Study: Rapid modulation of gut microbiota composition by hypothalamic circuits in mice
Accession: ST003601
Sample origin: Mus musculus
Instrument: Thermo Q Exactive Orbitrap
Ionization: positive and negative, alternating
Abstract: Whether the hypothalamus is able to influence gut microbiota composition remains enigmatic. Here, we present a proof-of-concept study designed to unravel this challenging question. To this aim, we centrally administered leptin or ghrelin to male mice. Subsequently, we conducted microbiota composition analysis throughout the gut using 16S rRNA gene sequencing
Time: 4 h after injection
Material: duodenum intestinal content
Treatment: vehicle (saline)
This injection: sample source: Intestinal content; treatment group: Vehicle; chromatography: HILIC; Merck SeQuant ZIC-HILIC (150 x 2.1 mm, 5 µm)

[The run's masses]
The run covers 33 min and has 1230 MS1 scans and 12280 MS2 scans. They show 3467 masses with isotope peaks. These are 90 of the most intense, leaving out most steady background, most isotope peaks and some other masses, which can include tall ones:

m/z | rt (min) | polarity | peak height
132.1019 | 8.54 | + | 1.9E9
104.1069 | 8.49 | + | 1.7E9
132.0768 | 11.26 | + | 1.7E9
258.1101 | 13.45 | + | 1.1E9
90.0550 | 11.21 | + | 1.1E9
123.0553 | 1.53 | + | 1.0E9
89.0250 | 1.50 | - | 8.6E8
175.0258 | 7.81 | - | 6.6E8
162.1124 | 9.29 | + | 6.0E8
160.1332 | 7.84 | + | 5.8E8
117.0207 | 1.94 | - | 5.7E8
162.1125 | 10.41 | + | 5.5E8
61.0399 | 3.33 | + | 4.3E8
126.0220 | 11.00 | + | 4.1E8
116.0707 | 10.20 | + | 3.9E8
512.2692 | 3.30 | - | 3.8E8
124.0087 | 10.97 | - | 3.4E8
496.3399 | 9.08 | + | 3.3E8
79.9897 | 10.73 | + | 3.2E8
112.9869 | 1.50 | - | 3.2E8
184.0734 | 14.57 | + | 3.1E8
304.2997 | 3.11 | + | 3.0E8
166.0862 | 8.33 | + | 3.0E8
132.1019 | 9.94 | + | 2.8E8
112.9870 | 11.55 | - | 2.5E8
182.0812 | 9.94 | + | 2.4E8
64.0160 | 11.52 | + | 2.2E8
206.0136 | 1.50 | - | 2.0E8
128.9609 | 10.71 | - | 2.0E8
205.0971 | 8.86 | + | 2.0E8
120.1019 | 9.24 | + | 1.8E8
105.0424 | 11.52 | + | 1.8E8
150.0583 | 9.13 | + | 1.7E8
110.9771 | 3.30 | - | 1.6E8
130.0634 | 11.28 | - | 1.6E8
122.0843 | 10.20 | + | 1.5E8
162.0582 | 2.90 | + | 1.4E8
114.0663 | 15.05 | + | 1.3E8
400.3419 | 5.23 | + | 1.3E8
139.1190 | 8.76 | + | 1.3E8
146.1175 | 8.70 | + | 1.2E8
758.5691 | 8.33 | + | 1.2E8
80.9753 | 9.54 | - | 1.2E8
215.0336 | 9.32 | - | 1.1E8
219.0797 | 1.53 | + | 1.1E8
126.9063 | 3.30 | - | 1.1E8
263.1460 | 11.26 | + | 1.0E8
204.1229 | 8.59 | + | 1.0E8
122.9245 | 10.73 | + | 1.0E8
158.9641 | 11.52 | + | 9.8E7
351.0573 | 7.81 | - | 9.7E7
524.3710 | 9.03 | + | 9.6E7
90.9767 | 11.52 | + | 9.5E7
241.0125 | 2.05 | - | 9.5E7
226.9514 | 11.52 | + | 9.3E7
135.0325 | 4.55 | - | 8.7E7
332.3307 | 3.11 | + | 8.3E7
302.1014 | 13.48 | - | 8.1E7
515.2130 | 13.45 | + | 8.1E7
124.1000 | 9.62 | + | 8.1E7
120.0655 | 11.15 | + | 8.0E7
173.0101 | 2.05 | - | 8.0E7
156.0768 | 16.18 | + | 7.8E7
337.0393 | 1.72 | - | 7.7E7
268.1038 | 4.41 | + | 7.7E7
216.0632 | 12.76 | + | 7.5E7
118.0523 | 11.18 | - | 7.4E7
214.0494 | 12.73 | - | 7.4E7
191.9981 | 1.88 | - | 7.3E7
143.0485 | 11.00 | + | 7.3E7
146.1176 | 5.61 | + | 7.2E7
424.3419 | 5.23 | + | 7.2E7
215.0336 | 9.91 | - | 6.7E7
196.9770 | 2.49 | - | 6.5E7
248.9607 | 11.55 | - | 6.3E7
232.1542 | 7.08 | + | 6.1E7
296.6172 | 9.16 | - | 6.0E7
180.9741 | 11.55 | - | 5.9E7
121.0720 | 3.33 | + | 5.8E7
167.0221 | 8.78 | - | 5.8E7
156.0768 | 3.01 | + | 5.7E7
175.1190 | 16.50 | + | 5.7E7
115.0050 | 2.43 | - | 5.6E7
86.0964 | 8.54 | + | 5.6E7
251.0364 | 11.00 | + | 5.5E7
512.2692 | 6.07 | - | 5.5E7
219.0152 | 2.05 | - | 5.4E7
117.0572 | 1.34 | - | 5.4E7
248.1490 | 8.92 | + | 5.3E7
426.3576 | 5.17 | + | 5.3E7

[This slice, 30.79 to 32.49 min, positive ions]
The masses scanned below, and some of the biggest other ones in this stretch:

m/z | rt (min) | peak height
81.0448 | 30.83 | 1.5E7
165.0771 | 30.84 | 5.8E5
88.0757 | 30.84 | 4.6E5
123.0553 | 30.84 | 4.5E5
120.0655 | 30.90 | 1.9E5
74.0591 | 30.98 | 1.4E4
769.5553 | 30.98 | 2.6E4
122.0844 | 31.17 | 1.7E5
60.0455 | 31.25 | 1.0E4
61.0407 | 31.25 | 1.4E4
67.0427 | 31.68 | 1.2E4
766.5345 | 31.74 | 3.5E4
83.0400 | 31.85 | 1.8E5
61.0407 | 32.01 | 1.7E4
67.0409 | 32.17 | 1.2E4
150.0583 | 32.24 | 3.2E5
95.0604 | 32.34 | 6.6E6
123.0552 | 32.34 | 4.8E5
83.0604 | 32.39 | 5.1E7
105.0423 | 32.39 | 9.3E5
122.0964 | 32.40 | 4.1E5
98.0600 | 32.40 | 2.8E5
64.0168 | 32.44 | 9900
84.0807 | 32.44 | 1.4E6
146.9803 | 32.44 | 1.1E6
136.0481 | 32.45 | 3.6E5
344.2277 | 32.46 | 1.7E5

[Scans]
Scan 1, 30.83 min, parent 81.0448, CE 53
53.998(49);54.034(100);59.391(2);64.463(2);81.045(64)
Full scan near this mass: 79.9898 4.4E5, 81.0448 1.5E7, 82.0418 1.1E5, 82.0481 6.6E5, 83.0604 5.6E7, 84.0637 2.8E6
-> C4H5N2+; most likely C4H4N2 as [M+H]+. No structure assigned. (p = 0.88).
Structure candidates for C4H4N2 [M+H]+, most likely first:
Pyrimidine, c1cncnc1 (0.15)
Pyridazine, c1ccnnc1 (0.07)
Pyrazine, c1cnccn1 (0.07)
none of these (0.71)
Peak assignments:
81.045: precursor
54.034: C3H4N+ (loss of HCN)

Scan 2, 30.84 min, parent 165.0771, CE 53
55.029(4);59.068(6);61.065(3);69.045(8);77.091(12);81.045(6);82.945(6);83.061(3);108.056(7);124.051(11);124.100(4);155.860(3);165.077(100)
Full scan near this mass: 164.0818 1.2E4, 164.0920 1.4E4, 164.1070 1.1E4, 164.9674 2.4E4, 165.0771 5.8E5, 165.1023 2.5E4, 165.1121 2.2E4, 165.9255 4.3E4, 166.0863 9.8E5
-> Tentative composition C7H9N4O+. (p = 0.84). Class: Imidazopyrimidines.
Peak assignments:
165.077: precursor
124.051: C5H6N3O+ (loss of C2H3N)
108.056: C5H6N3+ (loss of C2H3NO)
83.061: C4H7N2+ (loss of C3H2N2O)
81.045: C4H5N2+ (loss of C3H4N2O)
69.045: C3H5N2+ (loss of C4H4N2O)
55.029: C2H3N2+

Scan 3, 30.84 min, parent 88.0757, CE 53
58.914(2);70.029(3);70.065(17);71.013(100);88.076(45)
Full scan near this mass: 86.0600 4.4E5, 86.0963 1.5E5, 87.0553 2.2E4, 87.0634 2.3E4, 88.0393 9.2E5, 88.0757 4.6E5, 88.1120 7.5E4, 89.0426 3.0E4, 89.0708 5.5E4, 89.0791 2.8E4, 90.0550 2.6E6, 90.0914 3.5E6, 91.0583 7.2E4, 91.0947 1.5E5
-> The ion is C4H10NO+. This scan alone may not settle the call. Much of the strong signal is not assigned to this ion. The spectrum may be mixed.

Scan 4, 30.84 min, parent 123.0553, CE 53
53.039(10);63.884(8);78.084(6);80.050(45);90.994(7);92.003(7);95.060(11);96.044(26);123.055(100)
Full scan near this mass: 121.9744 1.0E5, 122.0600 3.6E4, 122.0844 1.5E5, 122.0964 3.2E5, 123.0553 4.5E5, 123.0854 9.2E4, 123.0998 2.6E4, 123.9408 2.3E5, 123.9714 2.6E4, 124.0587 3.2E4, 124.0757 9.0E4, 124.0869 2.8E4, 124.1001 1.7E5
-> Likely Nicotinamide, NC(=O)c1cccnc1 (C6H6N2O, [M+H]+). (p = 0.88).
Structure candidates for C6H6N2O [M+H]+, most likely first:
Nicotinamide, NC(=O)c1cccnc1 (0.88)
Isonicotinamide, NC(=O)c1ccncc1 (0.04)
none of these (0.08)
Peak assignments:
123.055: precursor
96.044: C5H6NO+ (loss of HCN)
95.060: C5H7N2+ (loss of CO)
80.050: C5H6N+ (loss of HNCO)
53.039: C4H5+ (loss of C2H2N2O)

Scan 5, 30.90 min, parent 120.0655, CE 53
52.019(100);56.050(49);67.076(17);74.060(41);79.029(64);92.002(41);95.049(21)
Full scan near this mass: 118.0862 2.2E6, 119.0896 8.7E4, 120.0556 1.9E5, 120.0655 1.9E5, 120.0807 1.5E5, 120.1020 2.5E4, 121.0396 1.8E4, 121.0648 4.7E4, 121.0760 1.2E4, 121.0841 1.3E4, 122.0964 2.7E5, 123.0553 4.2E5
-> [M+H]+ of C4H9NO3; a weak lead is threonine, CC(O)C(N)C(=O)O or something close to it. (p = 0.53) The spectrum may be mixed.
Structure candidates for C4H9NO3 [M+H]+, most likely first:
threonine, CC(O)C(N)C(=O)O (0.30)
O=C(O)CNCCO (0.10)
Homoserine, NC(CCO)C(=O)O (0.07)
none of these (0.53)
Peak assignments:
74.060: C3H8NO+ (loss of CH2O2)
56.050: C3H6N+ (loss of CH2O2 + H2O)
52.019: C3H2N+

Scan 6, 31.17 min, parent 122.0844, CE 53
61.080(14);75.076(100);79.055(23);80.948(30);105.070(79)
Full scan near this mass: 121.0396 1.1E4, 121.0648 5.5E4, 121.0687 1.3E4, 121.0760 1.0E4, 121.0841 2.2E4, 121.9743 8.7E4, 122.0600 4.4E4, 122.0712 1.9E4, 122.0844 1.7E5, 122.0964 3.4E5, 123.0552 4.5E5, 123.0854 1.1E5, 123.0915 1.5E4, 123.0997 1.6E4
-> By mass alone: 79.055 C6H7+. The spectrum may be mixed.

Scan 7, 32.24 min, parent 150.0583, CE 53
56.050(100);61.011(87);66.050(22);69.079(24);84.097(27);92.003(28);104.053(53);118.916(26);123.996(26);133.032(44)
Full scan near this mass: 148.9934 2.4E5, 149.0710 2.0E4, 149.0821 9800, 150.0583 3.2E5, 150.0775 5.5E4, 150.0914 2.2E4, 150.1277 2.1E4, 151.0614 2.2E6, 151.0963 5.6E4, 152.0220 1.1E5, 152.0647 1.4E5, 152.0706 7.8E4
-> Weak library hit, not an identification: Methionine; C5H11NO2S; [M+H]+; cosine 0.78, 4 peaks. Neutral losses: NH3 to 133.032, CH2O2 to 104.053. By mass alone: 56.050 C3H6N+.

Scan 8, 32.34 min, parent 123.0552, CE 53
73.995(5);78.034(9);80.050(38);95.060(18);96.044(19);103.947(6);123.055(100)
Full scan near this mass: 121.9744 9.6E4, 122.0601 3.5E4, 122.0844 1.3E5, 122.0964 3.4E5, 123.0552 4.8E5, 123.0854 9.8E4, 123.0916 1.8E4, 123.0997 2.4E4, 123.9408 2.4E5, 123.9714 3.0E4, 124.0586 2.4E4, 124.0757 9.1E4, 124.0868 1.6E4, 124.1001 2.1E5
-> [M+H]+ of C6H6N2O; a weak lead is Nicotinamide, NC(=O)c1cccnc1 or something close to it. (p = 0.69). Class: Pyridines and derivatives.
Structure candidates for C6H6N2O [M+H]+, most likely first:
Nicotinamide, NC(=O)c1cccnc1 (0.43)
none of these (0.57)
Peak assignments:
123.055: precursor
96.044: C5H6NO+ (loss of HCN)
95.060: C5H7N2+ (loss of CO)
80.050: C5H6N+ (loss of HNCO)
78.034: C5H4N+ (loss of CH3NO)

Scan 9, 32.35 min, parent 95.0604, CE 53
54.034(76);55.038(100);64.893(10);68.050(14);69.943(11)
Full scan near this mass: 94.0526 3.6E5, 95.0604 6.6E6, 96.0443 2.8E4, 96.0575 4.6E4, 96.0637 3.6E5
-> The ion is C5H7N2+. Much of the strong signal is not assigned to this ion.

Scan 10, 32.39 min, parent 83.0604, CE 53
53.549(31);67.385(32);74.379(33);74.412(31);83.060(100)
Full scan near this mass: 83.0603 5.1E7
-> The ion is C4H7N2+. This scan alone may not settle the call. Much of the strong signal is not assigned to this ion.

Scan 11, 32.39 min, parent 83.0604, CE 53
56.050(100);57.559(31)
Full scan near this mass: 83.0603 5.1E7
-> C4H7N2+; most likely C4H6N2 as [M+H]+. No structure assigned. This scan alone may not settle the call. (p = 0.71).
Structure candidates for C4H6N2 [M+H]+, most likely first:
Fomepizole, Cc1cn[nH]c1 (0.37)
1-Methylimidazole, Cn1ccnc1 (0.11)
4-methylimidazole, Cc1cnc[nH]1 (0.05)
none of these (0.47)
Peak assignments:
56.050: C3H6N+ (loss of HCN)

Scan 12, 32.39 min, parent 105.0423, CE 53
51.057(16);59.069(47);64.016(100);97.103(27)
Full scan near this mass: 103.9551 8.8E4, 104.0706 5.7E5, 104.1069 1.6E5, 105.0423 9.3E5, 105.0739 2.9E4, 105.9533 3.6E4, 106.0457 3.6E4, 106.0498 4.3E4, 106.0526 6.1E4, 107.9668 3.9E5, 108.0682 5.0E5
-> Tentative composition C4H6N2Na+. (p = 0.51).
Peak assignments:
64.016: C2H3NNa+ (loss of C2H3N)

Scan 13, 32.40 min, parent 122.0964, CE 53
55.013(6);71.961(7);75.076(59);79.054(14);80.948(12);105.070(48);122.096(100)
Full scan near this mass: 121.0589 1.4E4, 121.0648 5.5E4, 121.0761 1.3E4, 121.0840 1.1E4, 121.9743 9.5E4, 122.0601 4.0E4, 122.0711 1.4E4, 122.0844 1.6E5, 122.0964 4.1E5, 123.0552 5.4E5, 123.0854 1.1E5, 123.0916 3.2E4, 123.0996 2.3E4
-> The ion is C8H12N+.

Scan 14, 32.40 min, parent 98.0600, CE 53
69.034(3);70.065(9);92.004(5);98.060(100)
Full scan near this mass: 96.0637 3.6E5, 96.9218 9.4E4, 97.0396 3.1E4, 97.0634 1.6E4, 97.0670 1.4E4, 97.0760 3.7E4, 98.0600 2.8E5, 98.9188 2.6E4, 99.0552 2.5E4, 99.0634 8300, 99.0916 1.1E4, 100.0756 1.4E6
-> The ion is C5H8NO+. (p = 1.00).
Structure candidates, most likely first:
Proline, O=C(O)C1CCCN1 as [M+H-H2O]+ (0.20)
4,5-dimethyloxazole, Cc1ncoc1C as [M+H]+ (0.04)
3-ethenylazetidin-2-one, C=CC1CNC1=O as [M+H]+ (0.03)
none of these (0.73)
Peak assignments:
98.060: precursor
70.065: C4H8N+ (loss of CO)
69.034: C4H5O+ (loss of CH3N)

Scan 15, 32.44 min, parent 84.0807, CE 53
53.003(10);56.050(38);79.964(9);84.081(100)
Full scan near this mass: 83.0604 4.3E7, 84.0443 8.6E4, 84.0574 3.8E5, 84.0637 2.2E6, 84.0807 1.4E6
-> C5H10N+; most likely C5H9N as [M+H]+. No structure assigned. (p = 0.77) The spectrum may be mixed.
Structure candidates for C5H9N [M+H]+, most likely first:
Pentanenitrile, CCCCC#N (0.33)
2-Methylbutyronitrile, CCC(C)C#N (0.04)
none of these (0.63)
Peak assignments:
84.081: precursor
56.050: C3H6N+ (loss of C2H4)

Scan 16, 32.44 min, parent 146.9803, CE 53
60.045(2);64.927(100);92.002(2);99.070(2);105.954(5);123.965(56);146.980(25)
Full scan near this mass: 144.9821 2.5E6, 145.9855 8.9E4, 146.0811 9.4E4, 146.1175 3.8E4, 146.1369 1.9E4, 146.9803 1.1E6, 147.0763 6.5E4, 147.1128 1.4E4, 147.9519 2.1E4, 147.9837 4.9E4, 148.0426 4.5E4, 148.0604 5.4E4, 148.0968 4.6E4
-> Likely inorganic or metal-containing ion. (p = 0.80)

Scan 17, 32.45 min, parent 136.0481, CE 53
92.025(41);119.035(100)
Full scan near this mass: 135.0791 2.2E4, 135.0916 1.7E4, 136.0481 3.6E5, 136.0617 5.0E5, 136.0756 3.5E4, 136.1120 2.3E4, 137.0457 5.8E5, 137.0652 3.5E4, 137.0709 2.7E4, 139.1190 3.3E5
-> The ion is C4H7N3NaO+. Another ion of the same compound would help confirm this. The spectrum may be mixed.

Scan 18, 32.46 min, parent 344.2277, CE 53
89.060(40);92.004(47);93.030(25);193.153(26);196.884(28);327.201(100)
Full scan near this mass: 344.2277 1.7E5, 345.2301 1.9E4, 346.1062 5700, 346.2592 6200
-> Likely heptaethylene glycol, OCCOCCOCCOCCOCCOCCOCCO (C14H30O8, [M+NH4]+). This scan alone may not settle the call. (p = 0.81).
Structure candidates for C14H30O8 [M+NH4]+, most likely first:
heptaethylene glycol, OCCOCCOCCOCCOCCOCCOCCO (0.81)
none of these (0.19)
Peak assignments:
327.201: C14H31O8+ (loss of NH3)
89.060: C4H9O2+ (*CCOCCO)

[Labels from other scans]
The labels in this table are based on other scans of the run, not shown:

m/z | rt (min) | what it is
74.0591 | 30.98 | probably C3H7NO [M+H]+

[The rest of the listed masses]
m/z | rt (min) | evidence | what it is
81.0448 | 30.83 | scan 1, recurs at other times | probably C4H4N2 [M+H]+ (perhaps background, or a peak's tail)
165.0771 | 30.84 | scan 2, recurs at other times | tentatively C7H9N4O+ (perhaps background, or a peak's tail)
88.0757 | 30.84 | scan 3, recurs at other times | probably C4H10NO+ (the spectrum may be mixed) (perhaps background, or a peak's tail)
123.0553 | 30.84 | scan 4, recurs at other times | likely Nicotinamide, C6H6N2O [M+H]+ (perhaps background, or a peak's tail)
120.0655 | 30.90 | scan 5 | tentatively threonine or an isomer, C4H9NO3 [M+H]+ (the spectrum may be mixed)
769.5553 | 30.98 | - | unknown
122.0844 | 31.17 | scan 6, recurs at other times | unknown (perhaps background, or a peak's tail)
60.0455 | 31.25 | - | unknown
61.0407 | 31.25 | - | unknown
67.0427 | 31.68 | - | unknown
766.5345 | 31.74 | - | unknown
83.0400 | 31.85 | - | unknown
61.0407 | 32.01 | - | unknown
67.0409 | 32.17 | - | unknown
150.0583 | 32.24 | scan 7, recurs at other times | unknown (perhaps background, or a peak's tail)
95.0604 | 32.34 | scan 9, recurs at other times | probably C5H7N2+ (the spectrum may be mixed) (perhaps background, or a peak's tail)
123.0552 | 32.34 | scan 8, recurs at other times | tentatively Nicotinamide or an isomer, C6H6N2O [M+H]+ (perhaps background, or a peak's tail)
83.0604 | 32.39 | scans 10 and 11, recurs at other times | probably C4H6N2 [M+H]+ (perhaps background, or a peak's tail)
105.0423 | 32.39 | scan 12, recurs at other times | tentatively C4H6N2Na+ (perhaps background, or a peak's tail)
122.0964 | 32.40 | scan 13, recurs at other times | probably C8H12N+ (perhaps background, or a peak's tail)
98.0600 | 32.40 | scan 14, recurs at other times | C5H8NO+ (perhaps background, or a peak's tail)
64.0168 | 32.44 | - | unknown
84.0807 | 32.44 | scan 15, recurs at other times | probably C5H9N [M+H]+ (the spectrum may be mixed) (perhaps background, or a peak's tail)
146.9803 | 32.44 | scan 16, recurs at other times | probably an inorganic or metal-containing ion (perhaps background, or a peak's tail)
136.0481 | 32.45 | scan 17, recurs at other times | probably C4H7N3NaO+ (the spectrum may be mixed) (perhaps background, or a peak's tail)
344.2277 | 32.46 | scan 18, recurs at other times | likely heptaethylene glycol, C14H30O8 [M+NH4]+, usually a lab contaminant (perhaps background, or a peak's tail)